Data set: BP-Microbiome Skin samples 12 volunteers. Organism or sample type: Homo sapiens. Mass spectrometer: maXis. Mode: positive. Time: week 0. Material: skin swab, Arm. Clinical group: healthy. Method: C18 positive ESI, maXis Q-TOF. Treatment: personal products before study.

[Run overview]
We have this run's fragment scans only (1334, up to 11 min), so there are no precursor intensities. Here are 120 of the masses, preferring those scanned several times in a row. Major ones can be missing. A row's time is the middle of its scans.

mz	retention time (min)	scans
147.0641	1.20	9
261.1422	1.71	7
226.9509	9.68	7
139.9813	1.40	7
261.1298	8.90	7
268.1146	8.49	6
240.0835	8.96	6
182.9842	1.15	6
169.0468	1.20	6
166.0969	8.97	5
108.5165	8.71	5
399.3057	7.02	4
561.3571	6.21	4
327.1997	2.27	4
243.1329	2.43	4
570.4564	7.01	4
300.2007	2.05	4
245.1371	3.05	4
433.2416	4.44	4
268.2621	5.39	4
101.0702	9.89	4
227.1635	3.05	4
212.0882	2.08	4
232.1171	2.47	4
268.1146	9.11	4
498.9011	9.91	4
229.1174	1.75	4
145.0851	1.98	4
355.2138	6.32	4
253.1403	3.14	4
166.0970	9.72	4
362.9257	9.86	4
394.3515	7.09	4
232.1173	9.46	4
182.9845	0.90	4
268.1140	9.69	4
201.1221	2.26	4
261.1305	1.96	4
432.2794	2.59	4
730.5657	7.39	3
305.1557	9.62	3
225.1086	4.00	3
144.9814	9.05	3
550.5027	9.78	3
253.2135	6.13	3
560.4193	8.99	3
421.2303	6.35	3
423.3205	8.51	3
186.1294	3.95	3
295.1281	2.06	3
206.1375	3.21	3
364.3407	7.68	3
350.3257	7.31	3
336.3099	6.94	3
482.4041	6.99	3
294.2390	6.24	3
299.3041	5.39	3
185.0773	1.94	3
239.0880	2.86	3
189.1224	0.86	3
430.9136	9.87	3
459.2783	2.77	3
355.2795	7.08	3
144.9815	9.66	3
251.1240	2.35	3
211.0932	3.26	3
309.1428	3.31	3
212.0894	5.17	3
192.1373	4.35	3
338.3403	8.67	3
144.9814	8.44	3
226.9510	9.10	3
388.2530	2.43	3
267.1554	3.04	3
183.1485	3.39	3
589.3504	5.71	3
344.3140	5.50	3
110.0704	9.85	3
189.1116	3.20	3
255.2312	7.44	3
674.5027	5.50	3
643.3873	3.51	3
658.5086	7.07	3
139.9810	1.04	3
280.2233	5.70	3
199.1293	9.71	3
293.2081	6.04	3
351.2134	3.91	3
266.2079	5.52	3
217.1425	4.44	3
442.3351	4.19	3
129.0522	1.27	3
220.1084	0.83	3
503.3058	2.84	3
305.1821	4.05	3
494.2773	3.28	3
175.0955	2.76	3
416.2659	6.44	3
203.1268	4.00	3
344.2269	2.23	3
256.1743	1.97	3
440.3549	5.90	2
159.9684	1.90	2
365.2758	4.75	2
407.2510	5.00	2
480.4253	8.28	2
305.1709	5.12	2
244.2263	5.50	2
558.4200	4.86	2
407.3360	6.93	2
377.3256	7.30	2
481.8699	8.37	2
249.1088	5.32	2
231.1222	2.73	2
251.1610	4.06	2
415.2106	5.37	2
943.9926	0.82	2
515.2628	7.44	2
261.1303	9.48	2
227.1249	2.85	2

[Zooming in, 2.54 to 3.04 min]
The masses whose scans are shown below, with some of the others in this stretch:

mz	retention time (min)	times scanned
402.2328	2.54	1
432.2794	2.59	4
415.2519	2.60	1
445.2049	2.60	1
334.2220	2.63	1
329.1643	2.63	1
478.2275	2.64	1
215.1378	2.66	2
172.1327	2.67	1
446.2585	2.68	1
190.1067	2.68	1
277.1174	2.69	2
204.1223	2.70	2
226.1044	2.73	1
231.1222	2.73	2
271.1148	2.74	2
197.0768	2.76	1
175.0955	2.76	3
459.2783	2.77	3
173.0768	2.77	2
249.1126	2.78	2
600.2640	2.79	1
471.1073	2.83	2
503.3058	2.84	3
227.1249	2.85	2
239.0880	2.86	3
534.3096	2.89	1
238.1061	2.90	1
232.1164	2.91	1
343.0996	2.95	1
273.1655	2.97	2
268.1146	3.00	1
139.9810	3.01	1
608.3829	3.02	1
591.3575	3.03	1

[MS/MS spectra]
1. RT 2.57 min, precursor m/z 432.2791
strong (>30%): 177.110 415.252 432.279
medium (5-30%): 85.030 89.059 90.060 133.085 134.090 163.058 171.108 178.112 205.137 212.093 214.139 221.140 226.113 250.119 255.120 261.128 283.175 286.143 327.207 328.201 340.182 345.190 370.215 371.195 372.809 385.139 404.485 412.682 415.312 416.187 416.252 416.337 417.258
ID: Best ion formula, uncertain: C18H42NO10+. Another ion of the same compound would help confirm this. Confidence 0.56.
Peak formulas, by exact mass: 432.279 precursor | 416.252 C17H38NO10+ (loss of CH4) | 415.252 C18H39O10+ (loss of NH3) | 283.175 C12H27O7+ | 221.140 C10H21O5+ | 212.093 C10H14NO4+ | 133.085 C6H13O3+ | 89.059 C4H9O2+

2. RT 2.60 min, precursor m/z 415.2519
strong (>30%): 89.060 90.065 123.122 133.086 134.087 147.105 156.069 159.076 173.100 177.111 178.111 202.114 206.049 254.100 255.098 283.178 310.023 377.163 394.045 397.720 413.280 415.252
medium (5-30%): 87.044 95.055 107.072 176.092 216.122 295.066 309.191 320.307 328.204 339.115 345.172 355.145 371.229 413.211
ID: Composition C18H39O10+; not identified further. A better scan would help confirm this. Much of the strong signal is not assigned to this ion.

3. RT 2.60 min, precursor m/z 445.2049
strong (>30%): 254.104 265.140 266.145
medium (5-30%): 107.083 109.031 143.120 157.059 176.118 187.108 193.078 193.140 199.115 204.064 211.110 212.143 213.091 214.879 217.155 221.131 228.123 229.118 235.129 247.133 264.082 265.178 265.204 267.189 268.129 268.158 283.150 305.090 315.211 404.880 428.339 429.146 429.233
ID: Composition C21H33O10+; not identified further. A better scan would help confirm this. Much of the strong signal is not assigned to this ion.

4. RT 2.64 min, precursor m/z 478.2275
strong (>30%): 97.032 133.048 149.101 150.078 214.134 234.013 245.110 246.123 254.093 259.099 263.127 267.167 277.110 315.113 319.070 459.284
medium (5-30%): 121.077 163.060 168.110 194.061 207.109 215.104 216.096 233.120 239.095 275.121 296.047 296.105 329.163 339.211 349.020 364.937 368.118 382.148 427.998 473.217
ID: Composition C21H36NO11+; not identified further. A better scan would help confirm this. Much of the strong signal is not assigned to this ion.

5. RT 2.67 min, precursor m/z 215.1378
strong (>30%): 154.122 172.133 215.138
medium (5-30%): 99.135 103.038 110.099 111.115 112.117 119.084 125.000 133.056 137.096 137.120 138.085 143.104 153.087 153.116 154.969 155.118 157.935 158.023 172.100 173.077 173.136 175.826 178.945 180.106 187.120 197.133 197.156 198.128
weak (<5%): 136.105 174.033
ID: C10H19N2O3+; most likely C10H18N2O3 as [M+H]+. No structure assigned. A better scan would help confirm this. Confidence 0.93.
Possible structures for C10H18N2O3 [M+H]+ (probability): Dethiobiotin, CC1NC(=O)NC1CCCCCC(=O)O, p=0.35 | 2-[1-[(carbamoylamino)methyl]cyclohexyl]acetic acid, NC(=O)NCC1(CC(=O)O)CCCCC1, p=0.14 | none of these, p=0.51
Peak formulas, by exact mass: 215.138 precursor | 172.133 C9H18NO2+ (loss of HNCO) | 155.118 C8H15N2O+ (loss of C2H4O2) | 154.122 C9H16NO+ (loss of CH3NO2) | 137.096 C9H13O+ (loss of CH6N2O2) | 103.038 C4H7O3+

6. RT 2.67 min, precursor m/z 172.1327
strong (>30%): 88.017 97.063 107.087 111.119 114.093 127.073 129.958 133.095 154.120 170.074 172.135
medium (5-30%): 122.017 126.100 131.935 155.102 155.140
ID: Best ion formula, uncertain: C9H18NO2+.

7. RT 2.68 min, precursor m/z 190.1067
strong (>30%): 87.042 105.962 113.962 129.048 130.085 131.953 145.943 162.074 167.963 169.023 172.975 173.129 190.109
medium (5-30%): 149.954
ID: Best ion formula, uncertain: C8H16NO4+. A better scan would help confirm this. Much of the strong signal is not assigned to this ion.

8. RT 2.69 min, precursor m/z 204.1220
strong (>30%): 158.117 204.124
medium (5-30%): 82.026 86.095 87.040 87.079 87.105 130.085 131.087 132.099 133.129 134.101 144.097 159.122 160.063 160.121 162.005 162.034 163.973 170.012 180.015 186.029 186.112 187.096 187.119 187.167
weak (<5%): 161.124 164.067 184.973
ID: Best ion formula, uncertain: C9H18NO4+. Confidence 0.81.
Peak formulas, by exact mass: 204.124 precursor | 187.096 C9H15O4+ (loss of NH3) | 186.112 C9H16NO3+ (loss of H2O) | 158.117 C8H16NO2+ (loss of CH2O2) | 130.085 C6H12NO2+ (loss of C3H6O2) | 87.079 C5H11O+ | 86.095 C5H12N+

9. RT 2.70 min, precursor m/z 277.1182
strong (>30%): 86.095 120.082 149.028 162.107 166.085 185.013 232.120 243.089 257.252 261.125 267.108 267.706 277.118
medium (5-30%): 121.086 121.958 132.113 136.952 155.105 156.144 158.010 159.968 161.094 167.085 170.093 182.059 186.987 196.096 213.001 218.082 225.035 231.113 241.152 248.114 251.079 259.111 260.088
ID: Best ion formula, uncertain: C14H17N2O4+.

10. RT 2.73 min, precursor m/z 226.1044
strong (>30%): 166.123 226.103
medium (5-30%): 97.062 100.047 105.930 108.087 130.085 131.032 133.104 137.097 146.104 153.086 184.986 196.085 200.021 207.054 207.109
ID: Best ion formula, uncertain: C9H17NNaO4+. Another ion of the same compound would help confirm this.

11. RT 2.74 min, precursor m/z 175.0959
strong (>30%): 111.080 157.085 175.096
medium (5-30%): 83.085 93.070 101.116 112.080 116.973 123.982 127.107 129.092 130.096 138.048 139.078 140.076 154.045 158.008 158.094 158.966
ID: C8H15O4+; most likely C8H14O4 as [M+H]+. No structure assigned. A better scan would help confirm this. Confidence 0.79.
Peak formulas, by exact mass: 175.096 precursor | 157.085 C8H13O3+ (loss of H2O) | 129.092 C7H13O2+ (loss of CH2O2) | 111.080 C7H11O+ (loss of CH2O2 + H2O) | 93.070 C7H9+ | 83.085 C6H11+ (loss of C2H4O4)

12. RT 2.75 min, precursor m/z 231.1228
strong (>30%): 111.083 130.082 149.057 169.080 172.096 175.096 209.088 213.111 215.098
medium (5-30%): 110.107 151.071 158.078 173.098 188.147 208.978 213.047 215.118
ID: Best ion formula, uncertain: C11H19O5+. A better scan would help confirm this. Much of the strong signal is not assigned to this ion.

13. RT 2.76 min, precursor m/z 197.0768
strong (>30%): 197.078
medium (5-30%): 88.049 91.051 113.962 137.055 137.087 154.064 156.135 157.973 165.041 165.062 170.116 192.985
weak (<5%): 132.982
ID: Appears at about the same time as scan 11, and the two masses fit one molecule, C8H14O4, as [M+H]+ there and [M+Na]+ here. So this ion is probably C8H14NaO4+.

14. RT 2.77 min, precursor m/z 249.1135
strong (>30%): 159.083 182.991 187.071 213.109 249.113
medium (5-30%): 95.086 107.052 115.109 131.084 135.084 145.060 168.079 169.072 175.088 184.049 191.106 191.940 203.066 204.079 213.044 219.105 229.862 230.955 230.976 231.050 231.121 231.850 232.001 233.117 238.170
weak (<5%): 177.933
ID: Best ion formula, uncertain: C14H17O4+. A better scan would help confirm this. Much of the strong signal is not assigned to this ion.

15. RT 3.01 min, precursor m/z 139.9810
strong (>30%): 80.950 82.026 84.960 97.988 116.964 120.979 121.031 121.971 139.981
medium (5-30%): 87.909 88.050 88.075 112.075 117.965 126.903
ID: Reads as inorganic or metal-containing ion. A better scan would help confirm this. Confidence 0.74.

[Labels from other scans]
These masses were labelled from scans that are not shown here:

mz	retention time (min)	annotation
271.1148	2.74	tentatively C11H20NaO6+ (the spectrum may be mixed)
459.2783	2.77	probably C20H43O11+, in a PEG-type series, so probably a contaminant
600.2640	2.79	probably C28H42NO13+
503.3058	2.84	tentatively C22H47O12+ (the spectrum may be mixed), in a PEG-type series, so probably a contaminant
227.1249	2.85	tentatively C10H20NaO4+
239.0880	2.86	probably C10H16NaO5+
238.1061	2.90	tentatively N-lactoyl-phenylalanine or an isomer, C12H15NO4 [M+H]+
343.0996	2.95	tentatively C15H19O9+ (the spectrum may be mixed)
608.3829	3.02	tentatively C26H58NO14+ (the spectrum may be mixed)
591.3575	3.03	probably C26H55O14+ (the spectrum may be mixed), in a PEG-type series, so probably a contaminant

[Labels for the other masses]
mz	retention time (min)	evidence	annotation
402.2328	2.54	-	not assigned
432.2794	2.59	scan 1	tentatively C18H42NO10+, in a PEG-type series, so probably a contaminant
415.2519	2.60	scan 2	probably C18H39O10+ (the spectrum may be mixed), in a PEG-type series, so probably a contaminant
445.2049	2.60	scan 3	probably C21H33O10+ (the spectrum may be mixed)
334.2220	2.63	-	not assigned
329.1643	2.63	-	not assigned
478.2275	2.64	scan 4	probably C21H36NO11+ (the spectrum may be mixed)
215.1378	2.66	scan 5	probably C10H18N2O3 [M+H]+
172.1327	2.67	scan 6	tentatively C9H18NO2+
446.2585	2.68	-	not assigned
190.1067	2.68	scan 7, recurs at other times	tentatively C8H16NO4+ (the spectrum may be mixed) (perhaps background, or a peak's tail)
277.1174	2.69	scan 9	tentatively C14H17N2O4+
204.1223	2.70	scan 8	tentatively C9H18NO4+
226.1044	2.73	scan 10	tentatively C9H17NNaO4+
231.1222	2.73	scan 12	tentatively C11H19O5+ (the spectrum may be mixed)
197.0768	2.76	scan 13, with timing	probably [M+Na]+ of the molecule that gives 175.0955 (C8H14O4)
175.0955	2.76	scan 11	probably C8H14O4 [M+H]+
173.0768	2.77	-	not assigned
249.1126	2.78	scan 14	tentatively C14H17O4+ (the spectrum may be mixed)
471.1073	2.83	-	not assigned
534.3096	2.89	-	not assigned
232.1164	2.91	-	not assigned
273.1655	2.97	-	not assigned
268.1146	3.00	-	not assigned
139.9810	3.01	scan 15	probably an inorganic or metal-containing ion

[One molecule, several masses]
- At 2.76 min, 2 masses probably come from one molecule, C8H14O4: 175.0955 [M+H]+ and 197.0768 [M+Na]+.